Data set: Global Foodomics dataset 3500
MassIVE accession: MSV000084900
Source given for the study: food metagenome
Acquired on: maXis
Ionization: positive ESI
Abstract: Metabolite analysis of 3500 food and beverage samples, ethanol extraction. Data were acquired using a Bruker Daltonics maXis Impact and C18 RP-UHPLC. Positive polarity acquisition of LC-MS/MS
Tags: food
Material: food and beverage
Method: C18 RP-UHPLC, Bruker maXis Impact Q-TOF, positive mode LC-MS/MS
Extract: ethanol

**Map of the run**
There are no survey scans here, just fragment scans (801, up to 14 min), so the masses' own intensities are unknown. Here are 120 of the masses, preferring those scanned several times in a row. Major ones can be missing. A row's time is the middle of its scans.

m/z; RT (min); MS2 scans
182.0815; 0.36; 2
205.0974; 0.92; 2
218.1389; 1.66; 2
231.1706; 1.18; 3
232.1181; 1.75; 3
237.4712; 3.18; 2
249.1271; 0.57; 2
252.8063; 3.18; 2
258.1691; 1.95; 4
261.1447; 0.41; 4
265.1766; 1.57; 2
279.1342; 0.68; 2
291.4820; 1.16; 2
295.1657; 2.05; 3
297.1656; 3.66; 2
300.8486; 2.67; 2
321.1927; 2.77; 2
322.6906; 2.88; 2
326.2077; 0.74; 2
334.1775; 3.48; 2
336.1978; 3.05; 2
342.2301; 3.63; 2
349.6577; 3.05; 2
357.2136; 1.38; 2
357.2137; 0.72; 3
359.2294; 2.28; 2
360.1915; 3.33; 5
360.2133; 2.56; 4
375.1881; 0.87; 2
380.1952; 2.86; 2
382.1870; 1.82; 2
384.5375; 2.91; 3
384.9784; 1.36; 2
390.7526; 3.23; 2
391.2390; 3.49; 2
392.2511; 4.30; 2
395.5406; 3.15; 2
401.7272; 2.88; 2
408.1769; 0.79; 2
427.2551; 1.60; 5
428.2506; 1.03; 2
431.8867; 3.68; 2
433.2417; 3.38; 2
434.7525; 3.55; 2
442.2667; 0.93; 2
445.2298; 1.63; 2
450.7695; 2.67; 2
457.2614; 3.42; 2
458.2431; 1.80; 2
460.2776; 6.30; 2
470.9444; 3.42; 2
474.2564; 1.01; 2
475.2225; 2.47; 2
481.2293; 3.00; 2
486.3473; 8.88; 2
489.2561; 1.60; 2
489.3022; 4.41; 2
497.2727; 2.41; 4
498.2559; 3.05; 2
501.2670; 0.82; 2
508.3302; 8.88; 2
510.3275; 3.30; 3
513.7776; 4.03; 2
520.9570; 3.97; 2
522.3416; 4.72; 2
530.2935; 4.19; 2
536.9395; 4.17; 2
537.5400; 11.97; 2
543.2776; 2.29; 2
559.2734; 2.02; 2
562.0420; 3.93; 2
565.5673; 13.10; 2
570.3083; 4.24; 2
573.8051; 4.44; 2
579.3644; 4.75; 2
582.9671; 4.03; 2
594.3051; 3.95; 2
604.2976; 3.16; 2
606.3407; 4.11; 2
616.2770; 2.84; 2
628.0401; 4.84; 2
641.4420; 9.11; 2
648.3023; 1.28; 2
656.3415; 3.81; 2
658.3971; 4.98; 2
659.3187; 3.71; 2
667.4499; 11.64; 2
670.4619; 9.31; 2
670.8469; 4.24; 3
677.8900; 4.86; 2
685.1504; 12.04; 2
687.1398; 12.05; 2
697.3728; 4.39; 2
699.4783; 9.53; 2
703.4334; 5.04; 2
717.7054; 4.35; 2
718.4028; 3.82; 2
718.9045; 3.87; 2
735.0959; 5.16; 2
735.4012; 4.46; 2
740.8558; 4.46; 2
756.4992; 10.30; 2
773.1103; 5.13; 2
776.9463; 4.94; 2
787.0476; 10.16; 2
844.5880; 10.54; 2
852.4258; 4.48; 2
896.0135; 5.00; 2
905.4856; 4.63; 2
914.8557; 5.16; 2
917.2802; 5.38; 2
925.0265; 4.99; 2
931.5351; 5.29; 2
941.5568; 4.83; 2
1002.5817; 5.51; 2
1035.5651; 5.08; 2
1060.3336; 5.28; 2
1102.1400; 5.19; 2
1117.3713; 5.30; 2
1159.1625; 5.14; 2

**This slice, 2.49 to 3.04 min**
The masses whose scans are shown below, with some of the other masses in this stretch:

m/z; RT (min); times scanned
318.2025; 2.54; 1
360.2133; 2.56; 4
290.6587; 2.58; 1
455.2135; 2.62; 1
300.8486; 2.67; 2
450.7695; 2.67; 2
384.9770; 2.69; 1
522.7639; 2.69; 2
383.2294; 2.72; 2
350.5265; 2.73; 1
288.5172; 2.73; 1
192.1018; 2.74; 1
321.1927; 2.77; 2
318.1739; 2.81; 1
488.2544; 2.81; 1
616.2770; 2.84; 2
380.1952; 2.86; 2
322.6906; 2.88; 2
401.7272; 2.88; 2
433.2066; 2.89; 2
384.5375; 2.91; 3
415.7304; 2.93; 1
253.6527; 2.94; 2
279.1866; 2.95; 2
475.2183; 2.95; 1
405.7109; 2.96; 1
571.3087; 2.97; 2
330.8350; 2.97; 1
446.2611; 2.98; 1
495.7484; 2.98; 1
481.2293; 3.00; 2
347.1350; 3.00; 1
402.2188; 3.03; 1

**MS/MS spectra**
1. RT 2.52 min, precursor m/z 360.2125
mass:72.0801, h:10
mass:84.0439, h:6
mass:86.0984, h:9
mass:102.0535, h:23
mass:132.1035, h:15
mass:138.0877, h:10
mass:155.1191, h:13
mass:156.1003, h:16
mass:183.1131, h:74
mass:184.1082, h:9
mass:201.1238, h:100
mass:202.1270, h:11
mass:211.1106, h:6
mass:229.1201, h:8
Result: [M+H]+ of C16H29N3O6; a weak lead is Glu-Val-Leu, CC(C)CC(NC(=O)C(NC(=O)C(N)CCC(=O)O)C(C)C)C(=O)O or something close to it. Confidence 0.52.
Possible structures for C16H29N3O6 [M+H]+ (probability): Glu-Val-Leu, CC(C)CC(NC(=O)C(NC(=O)C(N)CCC(=O)O)C(C)C)C(=O)O, p=32%; Glu-Val-Ile, CCC(C)C(NC(=O)C(NC(=O)C(N)CCC(=O)O)C(C)C)C(=O)O, p=11%; none of these, p=57%
Peak assignments: 72.0801 = C4H10N+; 84.0439 = C4H6NO+; 138.0877 = C3H12N3O3+; 183.1131 = C9H15N2O2+; 184.1082 = C8H14N3O2+; 201.1238 = C9H17N2O3+

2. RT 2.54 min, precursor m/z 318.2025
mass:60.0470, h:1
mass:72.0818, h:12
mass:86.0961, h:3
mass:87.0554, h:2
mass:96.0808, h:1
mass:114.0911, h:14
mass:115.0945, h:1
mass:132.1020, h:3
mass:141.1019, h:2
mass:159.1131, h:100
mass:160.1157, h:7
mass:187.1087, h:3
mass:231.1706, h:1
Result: Likely formula C14H27N3O5 ([M+H]+, ion C14H28N3O5+). Confidence 0.99.
Possible structures for C14H27N3O5 [M+H]+ (probability): Ser-Val-Leu, CC(C)CC(NC(=O)C(NC(=O)C(N)CO)C(C)C)C(=O)O, p=15%; Ser-Val-Ile, CCC(C)C(NC(=O)C(NC(=O)C(N)CO)C(C)C)C(=O)O, p=12%; none of these, p=73%
Peak assignments: 114.0911 = C6H12NO+; 159.1131 = C7H15N2O2+

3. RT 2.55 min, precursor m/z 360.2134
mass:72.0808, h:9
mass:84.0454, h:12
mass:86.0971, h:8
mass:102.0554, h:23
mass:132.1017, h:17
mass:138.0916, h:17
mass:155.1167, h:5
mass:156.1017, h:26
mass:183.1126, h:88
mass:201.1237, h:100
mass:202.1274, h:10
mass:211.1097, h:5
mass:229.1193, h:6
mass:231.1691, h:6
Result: [M+H]+ of C16H29N3O6; a weak lead is Glu-Val-Leu, CC(C)CC(NC(=O)C(NC(=O)C(N)CCC(=O)O)C(C)C)C(=O)O or something close to it. Confidence 0.52.
Possible structures for C16H29N3O6 [M+H]+ (probability): Glu-Val-Leu, CC(C)CC(NC(=O)C(NC(=O)C(N)CCC(=O)O)C(C)C)C(=O)O, p=32%; Glu-Val-Ile, CCC(C)C(NC(=O)C(NC(=O)C(N)CCC(=O)O)C(C)C)C(=O)O, p=11%; none of these, p=57%
Peak assignments: 72.0808 = C4H10N+; 86.0971 = C5H12N+; 102.0554 = C4H8NO2+; 132.1017 = C6H14NO2+; 138.0916 = C8H12NO+; 156.1017 = C8H14NO2+; 183.1126 = C9H15N2O2+; 201.1237 = C9H17N2O3+; 229.1193 = C10H17N2O4+; 231.1691 = C11H23N2O3+

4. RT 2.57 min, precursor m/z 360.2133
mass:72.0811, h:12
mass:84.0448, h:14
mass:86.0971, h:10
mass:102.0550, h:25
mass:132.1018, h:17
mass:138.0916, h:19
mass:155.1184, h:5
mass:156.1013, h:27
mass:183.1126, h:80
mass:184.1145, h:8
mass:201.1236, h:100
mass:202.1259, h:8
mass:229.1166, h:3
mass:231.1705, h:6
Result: [M+H]+ of C16H29N3O6; a weak lead is Glu-Val-Leu, CC(C)CC(NC(=O)C(NC(=O)C(N)CCC(=O)O)C(C)C)C(=O)O or something close to it. Confidence 0.52.
Possible structures for C16H29N3O6 [M+H]+ (probability): Glu-Val-Leu, CC(C)CC(NC(=O)C(NC(=O)C(N)CCC(=O)O)C(C)C)C(=O)O, p=32%; Glu-Val-Ile, CCC(C)C(NC(=O)C(NC(=O)C(N)CCC(=O)O)C(C)C)C(=O)O, p=11%; none of these, p=57%
Peak assignments: 72.0811 = C4H10N+; 84.0448 = C4H6NO+; 86.0971 = C5H12N+; 102.0550 = C4H8NO2+; 132.1018 = C6H14NO2+; 138.0916 = C8H12NO+; 155.1184 = C8H15N2O+; 156.1013 = C8H14NO2+; 183.1126 = C9H15N2O2+; 201.1236 = C9H17N2O3+; 231.1705 = C11H23N2O3+

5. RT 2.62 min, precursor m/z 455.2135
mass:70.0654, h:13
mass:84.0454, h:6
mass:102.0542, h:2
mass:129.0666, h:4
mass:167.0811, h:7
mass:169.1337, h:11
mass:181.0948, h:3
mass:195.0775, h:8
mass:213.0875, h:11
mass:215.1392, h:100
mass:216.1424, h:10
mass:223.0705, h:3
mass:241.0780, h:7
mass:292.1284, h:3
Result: Composition C20H31N4O8+; not identified further. Confidence 0.99.
Peak assignments: 70.0654 = C4H8N+; 84.0454 = C4H6NO+; 129.0666 = C5H9N2O2+; 167.0811 = C8H11N2O2+; 169.1337 = C9H17N2O+; 195.0775 = C9H11N2O3+; 213.0875 = C9H13N2O4+; 215.1392 = C10H19N2O3+; 241.0780 = C5H13N4O7+

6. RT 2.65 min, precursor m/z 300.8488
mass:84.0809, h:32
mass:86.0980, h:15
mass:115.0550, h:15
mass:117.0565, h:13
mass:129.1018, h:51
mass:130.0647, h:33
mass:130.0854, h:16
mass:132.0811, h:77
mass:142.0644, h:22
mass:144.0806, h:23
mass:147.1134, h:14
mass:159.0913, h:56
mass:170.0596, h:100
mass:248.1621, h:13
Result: By mass alone: 84.0809 C5H10N+. Often a marker: 84.0809 (lysine or pipecolate immonium); isomers are possible.

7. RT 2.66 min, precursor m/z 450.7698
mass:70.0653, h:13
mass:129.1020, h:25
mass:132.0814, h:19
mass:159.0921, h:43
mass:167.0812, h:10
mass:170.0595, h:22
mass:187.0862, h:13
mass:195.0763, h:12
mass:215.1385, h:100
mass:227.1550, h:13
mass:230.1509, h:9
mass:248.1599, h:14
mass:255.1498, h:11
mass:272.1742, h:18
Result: By mass alone: 132.0814 C9H10N+, 70.0653 C4H8N+.

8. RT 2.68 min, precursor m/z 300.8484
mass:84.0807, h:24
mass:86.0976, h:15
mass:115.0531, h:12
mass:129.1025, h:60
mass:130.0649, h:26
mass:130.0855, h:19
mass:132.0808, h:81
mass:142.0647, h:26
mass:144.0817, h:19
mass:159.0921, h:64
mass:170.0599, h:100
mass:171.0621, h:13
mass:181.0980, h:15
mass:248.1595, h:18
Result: By mass alone: 84.0807 C5H10N+. Often a marker: 84.0807 (lysine or pipecolate immonium); isomers are possible.

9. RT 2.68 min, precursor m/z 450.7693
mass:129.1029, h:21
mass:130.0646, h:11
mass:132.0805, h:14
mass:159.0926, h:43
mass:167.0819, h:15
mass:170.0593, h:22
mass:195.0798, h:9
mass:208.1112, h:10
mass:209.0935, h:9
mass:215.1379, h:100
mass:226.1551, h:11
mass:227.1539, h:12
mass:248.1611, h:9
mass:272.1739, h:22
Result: By mass alone: 132.0805 C9H10N+, 130.0646 C9H8N+, 129.1029 C6H13N2O+.

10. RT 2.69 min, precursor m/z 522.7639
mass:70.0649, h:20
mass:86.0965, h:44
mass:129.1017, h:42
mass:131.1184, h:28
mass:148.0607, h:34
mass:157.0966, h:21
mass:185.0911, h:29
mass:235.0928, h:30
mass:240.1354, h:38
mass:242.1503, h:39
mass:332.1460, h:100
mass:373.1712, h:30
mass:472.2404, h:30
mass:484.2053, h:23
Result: By mass alone: 131.1184 C6H15N2O+, 86.0965 C5H12N+, 70.0649 C4H8N+. Often a marker: 86.0965 (leucine or isoleucine immonium), 70.0649 (proline immonium); isomers are possible.

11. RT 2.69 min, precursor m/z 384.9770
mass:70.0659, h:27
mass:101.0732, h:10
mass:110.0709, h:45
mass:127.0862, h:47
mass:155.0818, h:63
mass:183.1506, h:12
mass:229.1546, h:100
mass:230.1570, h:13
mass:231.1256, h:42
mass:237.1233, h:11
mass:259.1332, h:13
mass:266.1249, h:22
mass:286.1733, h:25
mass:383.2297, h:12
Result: By mass alone: 110.0709 C5H8N3+, 70.0659 C4H8N+. Often a marker: 110.0709 (histidine immonium), 70.0659 (proline immonium); isomers are possible.

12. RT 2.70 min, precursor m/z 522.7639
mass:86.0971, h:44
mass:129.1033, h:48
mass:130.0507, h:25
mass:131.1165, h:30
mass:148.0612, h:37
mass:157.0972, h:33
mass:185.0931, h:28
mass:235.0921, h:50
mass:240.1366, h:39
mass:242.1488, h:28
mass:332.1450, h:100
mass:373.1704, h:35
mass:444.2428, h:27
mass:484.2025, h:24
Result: By mass alone: 130.0507 C5H8NO3+, 86.0971 C5H12N+. Often a marker: 86.0971 (leucine or isoleucine immonium); isomers are possible.

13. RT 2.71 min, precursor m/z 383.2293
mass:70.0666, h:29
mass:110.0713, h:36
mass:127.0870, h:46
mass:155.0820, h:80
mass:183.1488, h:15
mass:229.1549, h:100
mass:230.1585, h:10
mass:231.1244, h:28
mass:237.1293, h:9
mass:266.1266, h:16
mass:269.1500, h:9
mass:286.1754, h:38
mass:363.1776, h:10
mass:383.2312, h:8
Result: Likely formula C18H30N4O5 ([M+H]+, ion C18H31N4O5+). Confidence 0.93.
Peak assignments: 110.0713 = C5H8N3+; 127.0870 = C6H11N2O+; 155.0820 = C7H11N2O2+; 183.1488 = C10H19N2O+; 229.1549 = C11H21N2O3+; 231.1244 = C14H17NO2+•; 266.1266 = C13H18N2O4+•; 269.1500 = C13H21N2O4+; 286.1754 = C13H24N3O4+ (C5H7NO lost); 383.2312 = C18H31N4O5+ (precursor)

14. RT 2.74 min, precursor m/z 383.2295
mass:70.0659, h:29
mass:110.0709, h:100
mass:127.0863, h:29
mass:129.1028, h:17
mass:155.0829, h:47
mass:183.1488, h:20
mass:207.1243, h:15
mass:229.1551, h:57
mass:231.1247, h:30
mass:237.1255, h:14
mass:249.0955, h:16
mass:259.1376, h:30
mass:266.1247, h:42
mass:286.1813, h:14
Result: Likely formula C18H30N4O5 ([M+H]+, ion C18H31N4O5+). Confidence 0.96. Likely class: Polypeptides.
Possible structures for C18H30N4O5 [M+H]+ (probability): CCC(C)C(NC(=O)C1CCCN1C(=O)CNC(=O)C1CCCN1)C(=O)O (in silico), p=7%; CC(C)CC(NC(=O)C1CCCN1C(=O)CNC(=O)C1CCCN1)C(=O)O (in silico), p=4%; none of these, p=89%
Peak assignments: 70.0659 = C4H8N+; 110.0709 = C5H8N3+; 127.0863 = C6H11N2O+; 129.1028 = C6H13N2O+; 183.1488 = C10H19N2O+; 207.1243 = C10H15N4O+; 229.1551 = C11H21N2O3+; 231.1247 = C14H17NO2+•; 237.1255 = C15H15N3+•; 266.1247 = C13H18N2O4+•

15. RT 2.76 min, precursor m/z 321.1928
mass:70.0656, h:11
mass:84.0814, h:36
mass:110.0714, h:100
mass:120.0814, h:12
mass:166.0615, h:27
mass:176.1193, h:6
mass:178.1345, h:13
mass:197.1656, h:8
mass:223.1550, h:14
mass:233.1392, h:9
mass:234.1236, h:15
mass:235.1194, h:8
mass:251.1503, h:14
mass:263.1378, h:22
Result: Likely formula C16H24N4O3 ([M+H]+, ion C16H25N4O3+). A better scan would help confirm this. Confidence 0.89.
Possible structures for C16H24N4O3 [M+H]+ (probability): CN=C(N)NCCCCNC(=O)C=Cc1ccc(O)c(OC)c1 (in silico), p=16%; none of these, p=84%
Peak assignments: 70.0656 = C4H8N+; 84.0814 = C5H10N+; 110.0714 = C5H8N3+; 166.0615 = C7H8N3O2+; 178.1345 = C10H16N3+; 197.1656 = C11H21N2O+; 223.1550 = C11H19N4O+ (C5H6O2 lost); 233.1392 = C12H17N4O+ (C4H8O2 lost); 234.1236 = C12H16N3O2+ (C4H9NO lost); 235.1194 = C11H15N4O2+ (C5H10O lost); 251.1503 = C12H19N4O2+ (C4H6O lost); 263.1378 = C14H19N2O3+ (C2H6N2 lost)

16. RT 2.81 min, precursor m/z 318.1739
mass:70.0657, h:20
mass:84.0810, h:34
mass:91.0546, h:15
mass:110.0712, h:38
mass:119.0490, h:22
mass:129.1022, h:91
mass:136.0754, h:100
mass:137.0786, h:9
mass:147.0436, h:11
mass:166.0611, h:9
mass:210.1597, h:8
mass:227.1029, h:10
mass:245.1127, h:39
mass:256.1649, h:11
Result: By mass alone: 91.0546 C7H7+, 84.0810 C5H10N+, 70.0657 C4H8N+. Often a marker: 91.0546 (benzyl or tropylium), 84.0810 (lysine or pipecolate immonium), 70.0657 (proline immonium); isomers are possible.

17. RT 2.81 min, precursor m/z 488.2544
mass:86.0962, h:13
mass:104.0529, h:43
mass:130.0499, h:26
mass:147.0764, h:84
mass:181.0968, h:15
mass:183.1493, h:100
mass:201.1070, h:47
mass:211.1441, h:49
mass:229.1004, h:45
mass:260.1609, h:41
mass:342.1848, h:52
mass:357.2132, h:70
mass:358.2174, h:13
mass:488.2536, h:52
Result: Likely formula C21H37N5O6S ([M+H]+, ion C21H38N5O6S+). Confidence 0.99. Likely class: Polypeptides.
Possible structures for C21H37N5O6S [M+H]+ (probability): CSCCC(N)C(=O)N1CCCC1C(=O)NC(CC(C)C)C(=O)NC(CCC(N)=O)C(=O)O (in silico), p=11%; CCC(C)C(NC(=O)C1CCCN1C(=O)C(N)CCSC)C(=O)NC(CCC(N)=O)C(=O)O (in silico), p=6%; none of these, p=83%
Peak assignments: 86.0962 = C5H12N+; 104.0529 = C4H10NS+; 130.0499 = C5H8NO3+; 147.0764 = C5H11N2O3+; 181.0968 = C9H13N2O2+; 183.1493 = C10H19N2O+; 211.1441 = C11H19N2O2+; 260.1609 = C11H22N3O4+; 342.1848 = C16H28N3O3S+; 357.2132 = C16H29N4O5+; 488.2536 = C21H38N5O6S+ (precursor)

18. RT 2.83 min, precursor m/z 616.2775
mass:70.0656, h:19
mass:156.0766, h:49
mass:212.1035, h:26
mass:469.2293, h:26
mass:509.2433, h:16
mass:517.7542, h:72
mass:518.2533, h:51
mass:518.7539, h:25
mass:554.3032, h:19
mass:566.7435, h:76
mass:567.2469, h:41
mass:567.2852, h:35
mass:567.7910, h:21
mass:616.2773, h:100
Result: By mass alone: 156.0766 C6H10N3O2+, 70.0656 C4H8N+. Often a marker: 70.0656 (proline immonium); isomers are possible.

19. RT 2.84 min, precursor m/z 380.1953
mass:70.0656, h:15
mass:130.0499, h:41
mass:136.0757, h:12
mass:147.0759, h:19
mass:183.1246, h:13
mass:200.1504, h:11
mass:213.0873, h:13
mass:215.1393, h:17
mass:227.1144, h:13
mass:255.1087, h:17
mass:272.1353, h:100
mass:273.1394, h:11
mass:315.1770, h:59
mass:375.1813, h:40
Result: By mass alone: 147.0759 C5H11N2O3+, 130.0499 C5H8NO3+, 70.0656 C4H8N+. Often a marker: 70.0656 (proline immonium); isomers are possible.

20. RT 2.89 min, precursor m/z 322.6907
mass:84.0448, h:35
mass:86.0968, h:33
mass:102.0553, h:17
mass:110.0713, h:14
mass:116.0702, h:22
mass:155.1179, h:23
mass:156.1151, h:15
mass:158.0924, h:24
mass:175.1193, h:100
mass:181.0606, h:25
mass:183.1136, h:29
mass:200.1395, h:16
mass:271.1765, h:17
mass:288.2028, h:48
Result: By mass alone: 116.0702 C5H10NO2+, 102.0553 C4H8NO2+, 86.0968 C5H12N+, 84.0448 C4H6NO+. Often a marker: 86.0968 (leucine or isoleucine immonium), 84.0448 (glutamate or glutamine fragment); isomers are possible.

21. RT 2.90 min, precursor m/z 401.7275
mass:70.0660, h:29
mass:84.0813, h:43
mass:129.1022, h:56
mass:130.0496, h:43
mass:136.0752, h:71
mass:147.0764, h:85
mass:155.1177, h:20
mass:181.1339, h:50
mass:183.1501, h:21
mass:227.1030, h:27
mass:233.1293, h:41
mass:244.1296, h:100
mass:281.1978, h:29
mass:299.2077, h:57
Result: By mass alone: 147.0764 C5H11N2O3+, 130.0496 C5H8NO3+, 84.0813 C5H10N+, 70.0660 C4H8N+. Often a marker: 84.0813 (lysine or pipecolate immonium), 70.0660 (proline immonium); isomers are possible.

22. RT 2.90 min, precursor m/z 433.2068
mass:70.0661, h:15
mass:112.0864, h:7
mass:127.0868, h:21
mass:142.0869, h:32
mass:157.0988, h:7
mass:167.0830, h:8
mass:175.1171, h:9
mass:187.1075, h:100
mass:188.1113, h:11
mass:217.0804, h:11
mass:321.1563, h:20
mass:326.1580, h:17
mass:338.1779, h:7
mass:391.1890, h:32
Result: Ion formula probably C19H30N4NaO6+. This ion alone may not settle the call. Confidence 0.58.
Peak assignments: 70.0661 = C4H8N+; 112.0864 = C5H10N3+; 127.0868 = C6H11N2O+; 142.0869 = C7H12NO2+; 187.1075 = C8H15N2O3+; 217.0804 = C6H14N2NaO5+

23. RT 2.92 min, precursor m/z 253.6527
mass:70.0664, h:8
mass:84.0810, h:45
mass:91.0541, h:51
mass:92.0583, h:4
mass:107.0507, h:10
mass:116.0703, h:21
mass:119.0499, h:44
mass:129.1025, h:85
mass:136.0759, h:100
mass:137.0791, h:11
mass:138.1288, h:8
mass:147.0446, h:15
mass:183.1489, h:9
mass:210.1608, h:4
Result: No annotation.

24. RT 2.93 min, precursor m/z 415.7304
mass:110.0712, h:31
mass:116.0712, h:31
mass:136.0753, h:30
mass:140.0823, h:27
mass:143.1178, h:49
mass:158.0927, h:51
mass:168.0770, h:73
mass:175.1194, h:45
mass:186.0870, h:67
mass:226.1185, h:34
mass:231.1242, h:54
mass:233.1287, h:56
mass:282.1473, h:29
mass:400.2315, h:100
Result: By mass alone: 116.0712 C5H10NO2+.

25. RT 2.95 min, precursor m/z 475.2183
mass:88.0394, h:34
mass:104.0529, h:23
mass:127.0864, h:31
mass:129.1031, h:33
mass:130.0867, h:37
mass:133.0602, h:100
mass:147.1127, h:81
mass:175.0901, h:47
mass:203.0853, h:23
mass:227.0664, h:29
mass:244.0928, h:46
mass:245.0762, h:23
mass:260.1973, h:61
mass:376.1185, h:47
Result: Ion formula probably C23H31N4O7+. The call may need more than this one scan. Confidence 0.58.
Peak assignments: 88.0394 = C3H6NO2+; 127.0864 = C6H11N2O+; 129.1031 = C6H13N2O+; 130.0867 = C6H12NO2+; 133.0602 = C4H9N2O3+; 147.1127 = C6H15N2O2+; 203.0853 = C16H11+; 227.0664 = C9H11N2O5+; 244.0928 = C9H14N3O5+; 245.0762 = C9H13N2O6+

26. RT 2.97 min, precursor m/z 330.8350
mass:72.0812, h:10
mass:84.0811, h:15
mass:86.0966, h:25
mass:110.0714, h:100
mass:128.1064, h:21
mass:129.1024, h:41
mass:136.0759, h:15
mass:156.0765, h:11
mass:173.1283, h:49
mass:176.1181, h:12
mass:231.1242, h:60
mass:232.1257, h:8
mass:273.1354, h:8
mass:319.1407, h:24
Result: By mass alone: 129.1024 C6H13N2O+, 86.0966 C5H12N+, 84.0811 C5H10N+, 72.0812 C4H10N+. Often a marker: 86.0966 (leucine or isoleucine immonium), 84.0811 (lysine or pipecolate immonium); isomers are possible.

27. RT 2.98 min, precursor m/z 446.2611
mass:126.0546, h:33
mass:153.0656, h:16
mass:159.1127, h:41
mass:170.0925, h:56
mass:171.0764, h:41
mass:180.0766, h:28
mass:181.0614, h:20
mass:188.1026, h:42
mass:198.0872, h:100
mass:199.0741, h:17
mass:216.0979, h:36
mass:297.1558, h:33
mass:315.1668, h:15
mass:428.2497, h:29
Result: Losses from the precursor: H2O to 428.2497. By mass alone: 171.0764 C7H11N2O3+. Candidate ion formulas, none certain: C19H36N5O7+ 0.28.

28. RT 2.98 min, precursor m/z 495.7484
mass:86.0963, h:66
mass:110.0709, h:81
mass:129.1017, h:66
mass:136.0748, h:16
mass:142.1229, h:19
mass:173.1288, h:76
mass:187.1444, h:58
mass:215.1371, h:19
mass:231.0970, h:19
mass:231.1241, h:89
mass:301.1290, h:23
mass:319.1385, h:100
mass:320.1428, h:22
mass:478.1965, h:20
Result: By mass alone: 142.1229 C8H16NO+, 110.0709 C5H8N3+, 86.0963 C5H12N+. Often a marker: 110.0709 (histidine immonium), 86.0963 (leucine or isoleucine immonium); isomers are possible.

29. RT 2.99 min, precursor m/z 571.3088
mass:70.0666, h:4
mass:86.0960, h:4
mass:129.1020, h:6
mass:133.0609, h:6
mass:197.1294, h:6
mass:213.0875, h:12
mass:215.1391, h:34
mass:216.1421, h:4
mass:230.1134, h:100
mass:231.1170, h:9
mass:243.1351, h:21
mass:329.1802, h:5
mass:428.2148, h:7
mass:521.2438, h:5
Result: Likely formula C25H42N6O9 ([M+H]+, ion C25H43N6O9+). Confidence 0.96.
Possible structures for C25H42N6O9 [M+H]+ (probability): CCC(C)C(NC(=O)C(N)CCC(=O)O)C(=O)NC(C(=O)N1CCCC1C(=O)NC(CC(N)=O)C(=O)O)C(C)C, p=49%; none of these, p=51%
Peak assignments: 129.1020 = C6H13N2O+; 133.0609 = C4H9N2O3+; 197.1294 = C10H17N2O2+; 215.1391 = C10H19N2O3+; 230.1134 = C9H16N3O4+; 428.2148 = C18H30N5O7+

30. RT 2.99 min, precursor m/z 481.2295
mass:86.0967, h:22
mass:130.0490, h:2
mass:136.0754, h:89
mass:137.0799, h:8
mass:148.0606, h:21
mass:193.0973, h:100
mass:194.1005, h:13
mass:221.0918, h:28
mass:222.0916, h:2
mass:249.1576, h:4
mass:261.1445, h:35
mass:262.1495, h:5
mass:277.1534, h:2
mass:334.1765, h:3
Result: Composition C22H33N4O8+; not identified further. Confidence 0.95.
Peak assignments: 86.0967 = C5H12N+; 136.0754 = C8H10NO+; 148.0606 = C5H10NO4+; 193.0973 = C10H13N2O2+; 221.0918 = C11H13N2O3+; 261.1445 = C11H21N2O5+

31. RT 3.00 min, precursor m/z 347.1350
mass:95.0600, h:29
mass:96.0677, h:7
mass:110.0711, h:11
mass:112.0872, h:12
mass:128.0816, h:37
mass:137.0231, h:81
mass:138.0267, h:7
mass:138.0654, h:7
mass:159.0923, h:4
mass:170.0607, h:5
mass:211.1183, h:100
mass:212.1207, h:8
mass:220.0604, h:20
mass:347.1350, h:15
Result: Likely formula C16H18N4O5 ([M+H]+, ion C16H19N4O5+). Confidence 0.91.
Peak assignments: 95.0600 = C5H7N2+; 110.0711 = C5H8N3+; 112.0872 = C5H10N3+; 128.0816 = C5H10N3O+; 137.0231 = C7H5O3+; 138.0654 = C6H8N3O+; 170.0607 = C11H8NO+; 211.1183 = C9H15N4O2+; 220.0604 = C11H10NO4+; 347.1350 = C16H19N4O5+ (precursor)

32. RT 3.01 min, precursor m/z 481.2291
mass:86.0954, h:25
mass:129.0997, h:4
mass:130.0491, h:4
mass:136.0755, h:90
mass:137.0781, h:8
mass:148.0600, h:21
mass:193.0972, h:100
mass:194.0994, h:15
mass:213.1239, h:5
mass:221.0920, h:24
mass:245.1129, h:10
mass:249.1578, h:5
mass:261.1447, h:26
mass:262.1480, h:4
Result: Likely formula C22H32N4O8 ([M+H]+, ion C22H33N4O8+). Confidence 0.95. Likely class: Polypeptides.
Possible structures for C22H32N4O8 [M+H]+ (probability): CC(C)CC(NC(=O)C(Cc1ccc(O)cc1)NC(=O)CN)C(=O)NC(CCC(=O)O)C(=O)O (in silico), p=19%; CCC(C)C(NC(=O)C(Cc1ccc(O)cc1)NC(=O)CN)C(=O)NC(CCC(=O)O)C(=O)O (in silico), p=3%; none of these, p=78%
Peak assignments: 130.0491 = C5H8NO3+; 136.0755 = C8H10NO+; 148.0600 = C5H10NO4+; 193.0972 = C10H13N2O2+; 213.1239 = C10H17N2O3+; 221.0920 = C11H13N2O3+; 245.1129 = C10H17N2O5+; 261.1447 = C11H21N2O5+

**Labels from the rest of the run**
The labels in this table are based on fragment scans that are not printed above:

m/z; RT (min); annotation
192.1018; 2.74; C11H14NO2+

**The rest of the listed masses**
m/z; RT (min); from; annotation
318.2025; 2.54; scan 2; probably C14H27N3O5 [M+H]+
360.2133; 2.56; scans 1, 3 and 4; tentatively Glu-Val-Leu or an isomer, C16H29N3O6 [M+H]+
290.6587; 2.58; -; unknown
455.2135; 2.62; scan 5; C20H31N4O8+
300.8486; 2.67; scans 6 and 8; unknown
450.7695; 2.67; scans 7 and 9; unknown
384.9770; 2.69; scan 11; unknown
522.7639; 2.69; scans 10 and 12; unknown
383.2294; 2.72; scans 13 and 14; probably C18H30N4O5 [M+H]+
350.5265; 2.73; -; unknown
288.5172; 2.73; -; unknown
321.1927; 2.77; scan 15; probably C16H24N4O3 [M+H]+
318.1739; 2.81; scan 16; unknown
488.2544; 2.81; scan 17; probably C21H37N5O6S [M+H]+
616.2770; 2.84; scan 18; unknown
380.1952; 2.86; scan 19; unknown
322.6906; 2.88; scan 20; unknown
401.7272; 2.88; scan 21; unknown
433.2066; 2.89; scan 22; tentatively C19H30N4NaO6+
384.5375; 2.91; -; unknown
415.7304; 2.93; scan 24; unknown
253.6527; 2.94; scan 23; unknown
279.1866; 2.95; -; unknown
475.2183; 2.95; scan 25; tentatively C23H31N4O7+
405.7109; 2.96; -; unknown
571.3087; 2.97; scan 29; probably C25H42N6O9 [M+H]+
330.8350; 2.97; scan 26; unknown
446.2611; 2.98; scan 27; unknown
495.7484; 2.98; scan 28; unknown
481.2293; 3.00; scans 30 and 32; probably C22H32N4O8 [M+H]+
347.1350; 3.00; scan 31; probably C16H18N4O5 [M+H]+
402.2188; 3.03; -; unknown